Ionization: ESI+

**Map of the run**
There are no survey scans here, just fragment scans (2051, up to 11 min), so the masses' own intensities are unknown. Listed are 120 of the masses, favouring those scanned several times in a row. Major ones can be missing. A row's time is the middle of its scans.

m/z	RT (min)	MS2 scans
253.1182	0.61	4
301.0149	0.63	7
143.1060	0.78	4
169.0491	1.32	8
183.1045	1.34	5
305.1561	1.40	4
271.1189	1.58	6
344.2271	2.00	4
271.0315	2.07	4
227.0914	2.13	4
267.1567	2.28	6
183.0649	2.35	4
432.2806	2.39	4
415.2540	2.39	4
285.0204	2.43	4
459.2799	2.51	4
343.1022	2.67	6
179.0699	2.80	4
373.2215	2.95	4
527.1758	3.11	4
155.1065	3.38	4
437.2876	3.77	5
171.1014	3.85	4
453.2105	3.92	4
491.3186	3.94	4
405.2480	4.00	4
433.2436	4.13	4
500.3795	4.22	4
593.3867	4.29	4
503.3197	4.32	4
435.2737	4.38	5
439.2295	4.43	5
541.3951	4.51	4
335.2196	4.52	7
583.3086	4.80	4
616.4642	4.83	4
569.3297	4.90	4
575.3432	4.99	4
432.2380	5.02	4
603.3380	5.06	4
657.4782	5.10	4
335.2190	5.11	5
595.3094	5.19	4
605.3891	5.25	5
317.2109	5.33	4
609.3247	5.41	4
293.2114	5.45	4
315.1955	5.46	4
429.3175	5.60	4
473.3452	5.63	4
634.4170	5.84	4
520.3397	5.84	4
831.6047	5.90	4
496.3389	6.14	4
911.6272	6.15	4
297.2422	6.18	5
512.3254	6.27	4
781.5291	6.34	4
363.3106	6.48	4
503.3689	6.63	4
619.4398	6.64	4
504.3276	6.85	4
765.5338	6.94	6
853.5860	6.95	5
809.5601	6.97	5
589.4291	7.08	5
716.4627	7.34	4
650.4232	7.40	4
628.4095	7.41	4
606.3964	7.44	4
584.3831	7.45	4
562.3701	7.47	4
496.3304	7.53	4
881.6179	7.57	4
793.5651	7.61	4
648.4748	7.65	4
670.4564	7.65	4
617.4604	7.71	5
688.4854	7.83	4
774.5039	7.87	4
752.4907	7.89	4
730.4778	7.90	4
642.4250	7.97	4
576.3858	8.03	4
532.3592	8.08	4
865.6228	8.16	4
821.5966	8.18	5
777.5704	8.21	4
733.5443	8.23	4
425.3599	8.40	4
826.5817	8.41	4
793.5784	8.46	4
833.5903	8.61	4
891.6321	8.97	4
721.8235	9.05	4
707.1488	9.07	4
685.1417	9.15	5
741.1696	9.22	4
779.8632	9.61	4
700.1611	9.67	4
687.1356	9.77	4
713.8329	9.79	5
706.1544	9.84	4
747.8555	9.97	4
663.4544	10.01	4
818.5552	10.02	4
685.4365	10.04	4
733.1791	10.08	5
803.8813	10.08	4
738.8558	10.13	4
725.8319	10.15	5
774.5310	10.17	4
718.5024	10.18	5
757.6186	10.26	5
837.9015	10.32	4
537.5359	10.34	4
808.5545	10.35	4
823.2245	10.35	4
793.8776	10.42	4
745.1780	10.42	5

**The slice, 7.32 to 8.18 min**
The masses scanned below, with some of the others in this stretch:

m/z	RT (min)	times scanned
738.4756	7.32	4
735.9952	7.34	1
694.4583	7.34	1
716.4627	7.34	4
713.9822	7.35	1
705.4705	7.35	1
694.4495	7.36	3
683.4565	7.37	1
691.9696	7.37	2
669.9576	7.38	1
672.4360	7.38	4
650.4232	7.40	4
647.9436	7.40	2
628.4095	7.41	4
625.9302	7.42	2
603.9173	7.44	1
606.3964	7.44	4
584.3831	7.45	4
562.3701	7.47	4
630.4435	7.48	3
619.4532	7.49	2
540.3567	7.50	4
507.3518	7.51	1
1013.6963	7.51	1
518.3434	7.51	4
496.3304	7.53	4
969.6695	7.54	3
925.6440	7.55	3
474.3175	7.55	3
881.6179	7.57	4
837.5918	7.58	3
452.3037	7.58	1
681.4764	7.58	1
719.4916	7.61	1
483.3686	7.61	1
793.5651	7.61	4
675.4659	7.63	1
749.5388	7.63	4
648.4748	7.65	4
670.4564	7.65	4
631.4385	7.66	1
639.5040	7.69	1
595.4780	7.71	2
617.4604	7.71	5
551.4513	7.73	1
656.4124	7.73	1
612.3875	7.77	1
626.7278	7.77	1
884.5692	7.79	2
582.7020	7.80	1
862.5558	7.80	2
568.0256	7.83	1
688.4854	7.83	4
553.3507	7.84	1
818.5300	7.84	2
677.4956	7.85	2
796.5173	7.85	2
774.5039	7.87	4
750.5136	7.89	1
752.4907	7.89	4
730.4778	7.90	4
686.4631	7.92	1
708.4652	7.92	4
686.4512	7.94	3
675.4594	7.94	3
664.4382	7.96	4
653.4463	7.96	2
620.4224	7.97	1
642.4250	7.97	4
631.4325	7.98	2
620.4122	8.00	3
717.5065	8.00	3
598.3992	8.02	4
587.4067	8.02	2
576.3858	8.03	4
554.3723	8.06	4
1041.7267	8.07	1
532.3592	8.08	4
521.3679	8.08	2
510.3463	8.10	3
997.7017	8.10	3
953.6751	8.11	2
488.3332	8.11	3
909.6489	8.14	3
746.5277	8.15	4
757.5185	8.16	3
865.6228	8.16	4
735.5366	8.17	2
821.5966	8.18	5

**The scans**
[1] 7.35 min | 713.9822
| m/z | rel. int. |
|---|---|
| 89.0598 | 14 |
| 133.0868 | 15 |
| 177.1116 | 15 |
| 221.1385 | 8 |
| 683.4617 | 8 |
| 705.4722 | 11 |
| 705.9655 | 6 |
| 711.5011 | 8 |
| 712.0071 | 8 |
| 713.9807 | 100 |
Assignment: Small ions: 89.0598 C4H9O2+. Commonly read as 89.0598 (polyethylene glycol unit), though other structures fit.

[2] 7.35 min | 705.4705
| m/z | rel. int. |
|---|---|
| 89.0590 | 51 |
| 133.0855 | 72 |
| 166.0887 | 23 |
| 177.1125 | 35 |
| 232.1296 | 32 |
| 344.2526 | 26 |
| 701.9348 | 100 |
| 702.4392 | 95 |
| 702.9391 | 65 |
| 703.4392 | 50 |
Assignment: Small ions: 89.0590 C4H9O2+. Commonly read as 89.0590 (polyethylene glycol unit), though other structures fit.

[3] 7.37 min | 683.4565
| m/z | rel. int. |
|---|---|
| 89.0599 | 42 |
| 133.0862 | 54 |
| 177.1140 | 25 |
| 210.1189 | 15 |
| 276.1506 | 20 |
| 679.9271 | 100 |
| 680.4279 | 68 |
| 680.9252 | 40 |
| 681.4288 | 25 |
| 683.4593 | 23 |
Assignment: Small ions: 133.0862 C6H13O3+, 89.0599 C4H9O2+. Commonly read as 133.0862 (polyethylene glycol unit), 89.0599 (polyethylene glycol unit), though other structures fit.

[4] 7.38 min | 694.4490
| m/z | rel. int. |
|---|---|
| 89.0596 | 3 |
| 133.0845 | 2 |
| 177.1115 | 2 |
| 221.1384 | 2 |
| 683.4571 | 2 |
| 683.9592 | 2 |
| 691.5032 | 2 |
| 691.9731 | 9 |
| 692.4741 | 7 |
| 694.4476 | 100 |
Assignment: Small ions: 89.0596 C4H9O2+. Commonly read as 89.0596 (polyethylene glycol unit), though other structures fit.

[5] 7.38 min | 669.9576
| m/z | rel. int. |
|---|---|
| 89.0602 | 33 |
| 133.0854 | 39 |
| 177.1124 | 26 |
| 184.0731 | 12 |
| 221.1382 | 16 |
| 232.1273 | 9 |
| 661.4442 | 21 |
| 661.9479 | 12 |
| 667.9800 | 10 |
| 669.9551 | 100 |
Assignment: Small ions: 89.0602 C4H9O2+. Commonly read as 89.0602 (polyethylene glycol unit), though other structures fit.

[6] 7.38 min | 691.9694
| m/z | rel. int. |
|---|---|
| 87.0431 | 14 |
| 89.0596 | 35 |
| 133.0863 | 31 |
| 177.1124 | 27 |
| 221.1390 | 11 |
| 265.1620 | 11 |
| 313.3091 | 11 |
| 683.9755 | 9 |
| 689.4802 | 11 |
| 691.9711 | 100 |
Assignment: Small ions: 133.0863 C6H13O3+, 89.0596 C4H9O2+. Commonly read as 133.0863 (polyethylene glycol unit), 89.0596 (polyethylene glycol unit), though other structures fit.

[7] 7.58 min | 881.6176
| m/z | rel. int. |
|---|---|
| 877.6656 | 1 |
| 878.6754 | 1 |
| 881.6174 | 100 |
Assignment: Best ion formula, uncertain: C44H90NaO15+. This ion alone may not settle the call.

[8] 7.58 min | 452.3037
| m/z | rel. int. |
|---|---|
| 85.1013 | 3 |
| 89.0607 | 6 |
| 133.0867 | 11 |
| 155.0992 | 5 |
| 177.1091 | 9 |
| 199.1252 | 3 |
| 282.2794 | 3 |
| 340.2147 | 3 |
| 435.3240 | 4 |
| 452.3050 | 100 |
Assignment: Small ions: 85.1013 C6H13+.

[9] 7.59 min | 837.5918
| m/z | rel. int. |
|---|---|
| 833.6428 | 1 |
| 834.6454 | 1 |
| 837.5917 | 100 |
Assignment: Best ion formula, uncertain: C42H86NaO14+. This ion alone may not settle the call.

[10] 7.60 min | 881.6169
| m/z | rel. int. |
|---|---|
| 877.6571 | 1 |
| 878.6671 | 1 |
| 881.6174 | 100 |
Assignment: Best ion formula, uncertain: C44H90NaO15+. This ion alone may not settle the call.

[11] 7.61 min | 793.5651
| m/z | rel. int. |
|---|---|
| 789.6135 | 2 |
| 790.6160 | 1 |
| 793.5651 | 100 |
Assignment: Best ion formula, uncertain: C40H82NaO13+. This ion alone may not settle the call.

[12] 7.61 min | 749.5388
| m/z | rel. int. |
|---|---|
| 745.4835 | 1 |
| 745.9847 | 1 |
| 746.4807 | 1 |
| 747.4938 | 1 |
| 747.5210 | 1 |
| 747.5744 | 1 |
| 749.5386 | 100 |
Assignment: Best ion formula, uncertain: C38H78NaO12+. This ion alone may not settle the call.

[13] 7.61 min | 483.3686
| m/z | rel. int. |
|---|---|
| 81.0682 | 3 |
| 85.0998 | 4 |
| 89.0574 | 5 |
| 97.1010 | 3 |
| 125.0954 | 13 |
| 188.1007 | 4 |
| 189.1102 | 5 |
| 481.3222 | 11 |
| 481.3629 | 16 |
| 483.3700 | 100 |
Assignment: Best ion formula, uncertain: C28H51O6+. This scan alone may not settle the call.

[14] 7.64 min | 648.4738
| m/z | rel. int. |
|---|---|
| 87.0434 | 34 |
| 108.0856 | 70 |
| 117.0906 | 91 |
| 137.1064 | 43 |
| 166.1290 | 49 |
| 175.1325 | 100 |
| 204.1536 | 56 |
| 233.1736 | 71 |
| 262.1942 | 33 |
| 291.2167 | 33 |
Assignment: Small ions: 137.1064 C8H13N2+, 87.0434 C4H7O2+.

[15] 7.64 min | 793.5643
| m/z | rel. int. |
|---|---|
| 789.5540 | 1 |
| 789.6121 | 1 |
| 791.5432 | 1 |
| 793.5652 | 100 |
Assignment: Best ion formula, uncertain: C40H82NaO13+. This ion alone may not settle the call.

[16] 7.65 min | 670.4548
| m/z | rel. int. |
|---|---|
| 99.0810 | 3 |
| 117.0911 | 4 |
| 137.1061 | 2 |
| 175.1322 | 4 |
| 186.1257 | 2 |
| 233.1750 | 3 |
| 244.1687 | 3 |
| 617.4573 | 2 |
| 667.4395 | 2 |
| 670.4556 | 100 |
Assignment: Small ions: 117.0911 C6H13O2+, 99.0810 C6H11O+.

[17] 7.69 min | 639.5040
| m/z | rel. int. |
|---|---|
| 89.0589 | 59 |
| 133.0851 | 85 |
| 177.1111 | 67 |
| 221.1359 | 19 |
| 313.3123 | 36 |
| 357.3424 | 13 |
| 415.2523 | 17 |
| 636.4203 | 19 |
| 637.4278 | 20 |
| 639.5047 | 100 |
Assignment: Best ion formula, uncertain: C34H71O10+. This scan alone may not settle the call. (p = 0.78).
Peak assignments: 415.2523 = C18H39O10+; 639.5047 = C34H71O10+ (precursor)
Chance of each structure for C34H70O10 [M+H]+: 15% CCCCCCCCCCCCCCCCOCCOCCOCCOCCOCCOCCOCCOCCOCCO; 4% CC(C)(C)OCCCCCCCCCCCCCCOCCOCCOCCOCCOCCOCCOCCOCCO; 81% none of these

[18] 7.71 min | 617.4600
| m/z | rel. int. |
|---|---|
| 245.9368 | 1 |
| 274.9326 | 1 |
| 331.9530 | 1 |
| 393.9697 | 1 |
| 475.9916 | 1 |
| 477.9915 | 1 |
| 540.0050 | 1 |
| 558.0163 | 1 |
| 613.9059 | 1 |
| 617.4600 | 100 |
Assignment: Ion formula C32H66NaO9+; adduct and structure open. This ion alone may not settle the call.

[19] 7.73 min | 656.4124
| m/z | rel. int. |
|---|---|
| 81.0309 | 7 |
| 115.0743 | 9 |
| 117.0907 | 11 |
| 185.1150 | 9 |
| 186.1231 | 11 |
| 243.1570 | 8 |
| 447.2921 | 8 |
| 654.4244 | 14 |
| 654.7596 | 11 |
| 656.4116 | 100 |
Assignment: Small ions: 117.0907 C6H13O2+.

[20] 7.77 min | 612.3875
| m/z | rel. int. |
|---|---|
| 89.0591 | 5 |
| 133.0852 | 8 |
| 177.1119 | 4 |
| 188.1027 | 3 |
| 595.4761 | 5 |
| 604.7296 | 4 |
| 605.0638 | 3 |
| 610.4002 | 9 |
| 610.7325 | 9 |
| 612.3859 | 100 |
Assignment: Small ions: 89.0591 C4H9O2+. Commonly read as 89.0591 (polyethylene glycol unit), though other structures fit.

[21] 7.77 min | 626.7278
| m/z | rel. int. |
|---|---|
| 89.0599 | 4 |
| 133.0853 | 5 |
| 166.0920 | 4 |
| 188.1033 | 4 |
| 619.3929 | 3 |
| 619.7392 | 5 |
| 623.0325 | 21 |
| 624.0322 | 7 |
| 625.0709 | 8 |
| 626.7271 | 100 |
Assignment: Small ions: 89.0599 C4H9O2+. Commonly read as 89.0599 (polyethylene glycol unit), though other structures fit.

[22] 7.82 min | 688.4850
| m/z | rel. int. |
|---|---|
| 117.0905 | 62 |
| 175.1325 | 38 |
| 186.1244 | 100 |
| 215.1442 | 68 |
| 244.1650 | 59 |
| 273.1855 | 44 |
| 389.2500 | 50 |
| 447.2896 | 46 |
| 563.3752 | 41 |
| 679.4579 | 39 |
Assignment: Not annotated.

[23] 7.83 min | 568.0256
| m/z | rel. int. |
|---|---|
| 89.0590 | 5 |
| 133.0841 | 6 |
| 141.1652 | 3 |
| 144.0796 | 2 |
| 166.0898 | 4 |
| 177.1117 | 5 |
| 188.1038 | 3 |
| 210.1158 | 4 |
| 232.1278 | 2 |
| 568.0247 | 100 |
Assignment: Small ions: 89.0590 C4H9O2+. Commonly read as 89.0590 (polyethylene glycol unit), though other structures fit.

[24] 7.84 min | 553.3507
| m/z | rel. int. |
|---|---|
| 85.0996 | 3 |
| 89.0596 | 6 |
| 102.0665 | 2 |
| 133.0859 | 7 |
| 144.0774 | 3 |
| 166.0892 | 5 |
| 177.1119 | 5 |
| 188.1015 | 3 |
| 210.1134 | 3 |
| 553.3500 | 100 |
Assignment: Best ion formula, uncertain: C32H50NaO6+. This scan alone may not settle the call.

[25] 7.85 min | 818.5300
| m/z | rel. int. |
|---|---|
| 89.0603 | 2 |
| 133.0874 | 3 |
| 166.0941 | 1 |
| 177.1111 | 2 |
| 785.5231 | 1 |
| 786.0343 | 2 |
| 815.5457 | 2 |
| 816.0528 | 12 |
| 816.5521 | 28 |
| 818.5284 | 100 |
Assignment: Best ion formula, uncertain: C46H77NO9P+. This scan alone may not settle the call.

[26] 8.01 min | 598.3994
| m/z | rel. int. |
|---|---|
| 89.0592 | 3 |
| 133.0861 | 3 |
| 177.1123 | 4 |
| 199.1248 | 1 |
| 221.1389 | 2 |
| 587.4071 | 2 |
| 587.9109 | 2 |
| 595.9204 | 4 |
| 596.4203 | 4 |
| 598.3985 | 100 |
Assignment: Small ions: 133.0861 C6H13O3+, 89.0592 C4H9O2+. Commonly read as 133.0861 (polyethylene glycol unit), 89.0592 (polyethylene glycol unit), though other structures fit.

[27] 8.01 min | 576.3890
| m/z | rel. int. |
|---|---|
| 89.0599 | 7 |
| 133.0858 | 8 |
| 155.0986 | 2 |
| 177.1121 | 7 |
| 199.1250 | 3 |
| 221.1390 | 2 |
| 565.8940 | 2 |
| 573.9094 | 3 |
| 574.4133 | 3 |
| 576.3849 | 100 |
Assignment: Small ions: 133.0858 C6H13O3+, 89.0599 C4H9O2+. Commonly read as 133.0858 (polyethylene glycol unit), 89.0599 (polyethylene glycol unit), though other structures fit.

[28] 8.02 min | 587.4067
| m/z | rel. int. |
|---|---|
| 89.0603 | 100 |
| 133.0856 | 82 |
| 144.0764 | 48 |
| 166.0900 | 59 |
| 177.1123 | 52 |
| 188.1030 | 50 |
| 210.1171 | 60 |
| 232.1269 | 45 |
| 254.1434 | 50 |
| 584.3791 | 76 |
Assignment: Small ions: 144.0764 C5H10N3O2+, 133.0856 C6H13O3+, 89.0603 C4H9O2+. Commonly read as 133.0856 (polyethylene glycol unit), 89.0603 (polyethylene glycol unit), though other structures fit.

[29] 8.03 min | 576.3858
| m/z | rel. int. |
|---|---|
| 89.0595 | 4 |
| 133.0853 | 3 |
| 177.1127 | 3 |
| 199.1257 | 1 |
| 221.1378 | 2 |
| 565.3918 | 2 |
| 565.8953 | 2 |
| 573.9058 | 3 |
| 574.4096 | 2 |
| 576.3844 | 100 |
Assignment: Small ions: 89.0595 C4H9O2+. Commonly read as 89.0595 (polyethylene glycol unit), though other structures fit.

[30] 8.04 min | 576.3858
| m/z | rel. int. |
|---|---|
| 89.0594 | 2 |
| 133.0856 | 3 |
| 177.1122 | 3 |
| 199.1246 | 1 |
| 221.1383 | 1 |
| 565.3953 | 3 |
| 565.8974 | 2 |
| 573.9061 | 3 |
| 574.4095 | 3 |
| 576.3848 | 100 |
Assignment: Small ions: 133.0856 C6H13O3+, 89.0594 C4H9O2+. Commonly read as 133.0856 (polyethylene glycol unit), 89.0594 (polyethylene glycol unit), though other structures fit.

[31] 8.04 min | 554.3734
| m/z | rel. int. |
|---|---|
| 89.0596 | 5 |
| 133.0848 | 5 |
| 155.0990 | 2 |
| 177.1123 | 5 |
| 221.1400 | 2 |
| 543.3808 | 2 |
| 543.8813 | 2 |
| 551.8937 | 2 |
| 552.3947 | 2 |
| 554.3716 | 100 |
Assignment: Small ions: 89.0596 C4H9O2+. Commonly read as 89.0596 (polyethylene glycol unit), though other structures fit.

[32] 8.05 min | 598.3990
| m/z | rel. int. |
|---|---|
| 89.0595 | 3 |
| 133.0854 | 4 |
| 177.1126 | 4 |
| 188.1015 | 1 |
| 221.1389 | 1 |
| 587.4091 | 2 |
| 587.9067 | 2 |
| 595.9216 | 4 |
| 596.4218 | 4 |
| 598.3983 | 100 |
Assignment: Small ions: 89.0595 C4H9O2+. Commonly read as 89.0595 (polyethylene glycol unit), though other structures fit.

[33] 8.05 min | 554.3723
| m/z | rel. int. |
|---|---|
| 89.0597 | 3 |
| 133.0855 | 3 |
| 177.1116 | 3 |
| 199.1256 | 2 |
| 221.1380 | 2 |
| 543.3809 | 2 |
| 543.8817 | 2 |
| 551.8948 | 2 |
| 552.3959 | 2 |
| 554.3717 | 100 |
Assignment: Small ions: 133.0855 C6H13O3+, 89.0597 C4H9O2+. Commonly read as 133.0855 (polyethylene glycol unit), 89.0597 (polyethylene glycol unit), though other structures fit.

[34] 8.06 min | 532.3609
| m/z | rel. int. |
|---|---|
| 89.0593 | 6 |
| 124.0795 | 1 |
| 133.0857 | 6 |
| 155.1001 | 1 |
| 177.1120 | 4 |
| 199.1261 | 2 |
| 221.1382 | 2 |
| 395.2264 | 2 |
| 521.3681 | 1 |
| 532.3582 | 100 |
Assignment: Small ions: 133.0857 C6H13O3+, 89.0593 C4H9O2+. Commonly read as 133.0857 (polyethylene glycol unit), 89.0593 (polyethylene glycol unit), though other structures fit.

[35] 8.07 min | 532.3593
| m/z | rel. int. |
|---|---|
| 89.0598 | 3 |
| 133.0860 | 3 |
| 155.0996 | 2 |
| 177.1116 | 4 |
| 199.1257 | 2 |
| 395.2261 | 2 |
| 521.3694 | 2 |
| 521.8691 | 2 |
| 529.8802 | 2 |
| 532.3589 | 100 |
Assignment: Small ions: 133.0860 C6H13O3+, 89.0598 C4H9O2+. Commonly read as 133.0860 (polyethylene glycol unit), 89.0598 (polyethylene glycol unit), though other structures fit.

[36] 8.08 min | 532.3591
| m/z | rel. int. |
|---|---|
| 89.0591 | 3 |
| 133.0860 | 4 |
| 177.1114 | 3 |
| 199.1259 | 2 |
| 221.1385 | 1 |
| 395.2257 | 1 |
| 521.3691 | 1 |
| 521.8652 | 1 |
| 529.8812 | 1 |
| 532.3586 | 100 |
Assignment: Tentative formulas, best first: C26H50N3O8+, score 0.09. Small ions: 133.0860 C6H13O3+, 89.0591 C4H9O2+. Commonly read as 133.0860 (polyethylene glycol unit), 89.0591 (polyethylene glycol unit), though other structures fit.

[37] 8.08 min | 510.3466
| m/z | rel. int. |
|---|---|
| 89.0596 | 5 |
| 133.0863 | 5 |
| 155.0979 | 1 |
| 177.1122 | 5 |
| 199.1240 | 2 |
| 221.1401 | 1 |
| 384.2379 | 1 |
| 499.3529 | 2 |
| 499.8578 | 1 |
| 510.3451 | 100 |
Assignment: Best ion formula, uncertain: C25H54NO5P2+. This scan alone may not settle the call.

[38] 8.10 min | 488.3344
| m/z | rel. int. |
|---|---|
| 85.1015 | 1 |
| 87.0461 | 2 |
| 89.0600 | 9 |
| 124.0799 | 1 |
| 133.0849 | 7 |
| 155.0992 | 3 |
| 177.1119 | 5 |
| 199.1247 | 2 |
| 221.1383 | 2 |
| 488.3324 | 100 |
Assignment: Small ions: 89.0600 C4H9O2+, 85.1015 C6H13+. Commonly read as 89.0600 (polyethylene glycol unit), though other structures fit.

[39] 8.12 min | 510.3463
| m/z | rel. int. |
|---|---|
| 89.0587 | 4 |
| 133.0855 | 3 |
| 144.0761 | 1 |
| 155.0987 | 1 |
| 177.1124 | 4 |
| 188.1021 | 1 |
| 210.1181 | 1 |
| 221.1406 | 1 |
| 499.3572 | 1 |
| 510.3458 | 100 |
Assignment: Best ion formula, uncertain: C25H54NO5P2+. This scan alone may not settle the call.

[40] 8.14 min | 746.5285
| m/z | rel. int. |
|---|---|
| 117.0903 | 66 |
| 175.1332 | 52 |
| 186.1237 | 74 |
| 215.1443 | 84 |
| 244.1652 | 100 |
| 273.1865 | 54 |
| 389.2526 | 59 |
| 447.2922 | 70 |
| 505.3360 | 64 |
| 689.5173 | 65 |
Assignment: Not annotated.

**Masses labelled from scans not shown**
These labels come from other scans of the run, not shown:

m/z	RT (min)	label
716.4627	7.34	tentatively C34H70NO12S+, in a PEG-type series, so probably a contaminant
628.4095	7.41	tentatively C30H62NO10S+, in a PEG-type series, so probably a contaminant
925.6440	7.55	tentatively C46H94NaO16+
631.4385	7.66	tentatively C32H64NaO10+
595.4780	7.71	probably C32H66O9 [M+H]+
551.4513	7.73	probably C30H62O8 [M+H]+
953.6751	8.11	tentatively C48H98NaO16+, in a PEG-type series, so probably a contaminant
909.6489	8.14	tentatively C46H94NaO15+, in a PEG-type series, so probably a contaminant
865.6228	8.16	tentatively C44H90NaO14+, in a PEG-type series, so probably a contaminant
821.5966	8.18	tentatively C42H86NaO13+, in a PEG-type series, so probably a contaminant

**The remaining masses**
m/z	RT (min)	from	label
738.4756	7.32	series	probably an ethoxylated polymer, one of a series 44.026 Da apart in neutral mass
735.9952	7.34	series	probably an ethoxylated polymer, one of a series 44.026 Da apart in neutral mass
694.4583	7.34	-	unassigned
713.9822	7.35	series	probably an ethoxylated polymer, one of a series 44.026 Da apart in neutral mass
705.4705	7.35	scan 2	unassigned
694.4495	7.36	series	probably an ethoxylated polymer, one of a series 44.026 Da apart in neutral mass
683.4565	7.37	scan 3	unassigned
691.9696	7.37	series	probably an ethoxylated polymer, one of a series 44.026 Da apart in neutral mass
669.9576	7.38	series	probably an ethoxylated polymer, one of a series 44.026 Da apart in neutral mass
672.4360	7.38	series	probably an ethoxylated polymer, one of a series 44.026 Da apart in neutral mass
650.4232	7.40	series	probably an ethoxylated polymer, one of a series 44.026 Da apart in neutral mass
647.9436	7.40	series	probably an ethoxylated polymer, one of a series 44.026 Da apart in neutral mass
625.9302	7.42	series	probably an ethoxylated polymer, one of a series 44.026 Da apart in neutral mass
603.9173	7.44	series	probably an ethoxylated polymer, one of a series 44.026 Da apart in neutral mass
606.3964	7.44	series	probably an ethoxylated polymer, one of a series 44.026 Da apart in neutral mass
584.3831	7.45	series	probably an ethoxylated polymer, one of a series 44.026 Da apart in neutral mass
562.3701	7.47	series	probably an ethoxylated polymer, one of a series 44.026 Da apart in neutral mass
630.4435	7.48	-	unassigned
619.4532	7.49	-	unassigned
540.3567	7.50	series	probably an ethoxylated polymer, one of a series 44.026 Da apart in neutral mass
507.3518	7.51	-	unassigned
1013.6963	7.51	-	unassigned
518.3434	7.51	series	probably an ethoxylated polymer, one of a series 44.026 Da apart in neutral mass
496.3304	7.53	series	probably an ethoxylated polymer, one of a series 44.026 Da apart in neutral mass
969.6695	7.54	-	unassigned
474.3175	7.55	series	probably an ethoxylated polymer, one of a series 44.026 Da apart in neutral mass
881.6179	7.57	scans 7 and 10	tentatively C44H90NaO15+
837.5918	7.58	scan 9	tentatively C42H86NaO14+
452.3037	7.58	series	probably an ethoxylated polymer, one of a series 44.026 Da apart in neutral mass
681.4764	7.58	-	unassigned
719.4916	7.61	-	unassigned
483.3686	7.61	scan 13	tentatively C28H51O6+
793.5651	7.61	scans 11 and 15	tentatively C40H82NaO13+
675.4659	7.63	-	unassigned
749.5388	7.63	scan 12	tentatively C38H78NaO12+
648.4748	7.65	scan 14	unassigned
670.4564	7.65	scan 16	unassigned
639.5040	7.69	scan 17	tentatively C34H71O10+
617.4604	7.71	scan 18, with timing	probably [M+Na]+ of the molecule that gives 595.4780 (C32H66O9)
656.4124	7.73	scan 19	unassigned
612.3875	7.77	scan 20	unassigned
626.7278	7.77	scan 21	unassigned
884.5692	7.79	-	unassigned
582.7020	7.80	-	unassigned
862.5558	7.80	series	probably an ethoxylated polymer, one of a series 44.026 Da apart in neutral mass
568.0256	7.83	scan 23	unassigned
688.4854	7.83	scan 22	unassigned
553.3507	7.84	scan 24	tentatively C32H50NaO6+
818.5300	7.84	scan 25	tentatively C46H77NO9P+, in a PEG-type series, so probably a contaminant
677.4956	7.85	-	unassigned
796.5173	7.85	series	probably an ethoxylated polymer, one of a series 44.026 Da apart in neutral mass
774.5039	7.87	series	probably an ethoxylated polymer, one of a series 44.026 Da apart in neutral mass
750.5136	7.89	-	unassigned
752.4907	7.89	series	probably an ethoxylated polymer, one of a series 44.026 Da apart in neutral mass
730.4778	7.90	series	probably an ethoxylated polymer, one of a series 44.026 Da apart in neutral mass
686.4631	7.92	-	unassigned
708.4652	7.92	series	probably an ethoxylated polymer, one of a series 44.026 Da apart in neutral mass
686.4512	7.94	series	probably an ethoxylated polymer, one of a series 44.026 Da apart in neutral mass
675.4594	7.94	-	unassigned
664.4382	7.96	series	probably an ethoxylated polymer, one of a series 44.026 Da apart in neutral mass
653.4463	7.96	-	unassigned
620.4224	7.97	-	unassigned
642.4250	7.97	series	probably an ethoxylated polymer, one of a series 44.026 Da apart in neutral mass
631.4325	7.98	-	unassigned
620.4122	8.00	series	probably an ethoxylated polymer, one of a series 44.026 Da apart in neutral mass
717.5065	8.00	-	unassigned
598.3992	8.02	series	probably an ethoxylated polymer, one of a series 44.026 Da apart in neutral mass
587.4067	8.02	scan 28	unassigned
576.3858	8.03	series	probably an ethoxylated polymer, one of a series 44.026 Da apart in neutral mass
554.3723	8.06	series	probably an ethoxylated polymer, one of a series 44.026 Da apart in neutral mass
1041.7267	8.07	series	probably an ethoxylated polymer, one of a series 44.026 Da apart in neutral mass
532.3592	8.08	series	probably an ethoxylated polymer, one of a series 44.026 Da apart in neutral mass
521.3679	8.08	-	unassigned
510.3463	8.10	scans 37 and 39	tentatively C25H54NO5P2+, in a PEG-type series, so probably a contaminant
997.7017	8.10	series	probably an ethoxylated polymer, one of a series 44.026 Da apart in neutral mass
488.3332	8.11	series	probably an ethoxylated polymer, one of a series 44.026 Da apart in neutral mass
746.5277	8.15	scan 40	unassigned
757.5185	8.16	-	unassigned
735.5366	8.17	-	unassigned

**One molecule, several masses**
- At 7.71 min, 2 masses probably come from one molecule, C32H66O9: 595.4780 [M+H]+ and 617.4604 [M+Na]+.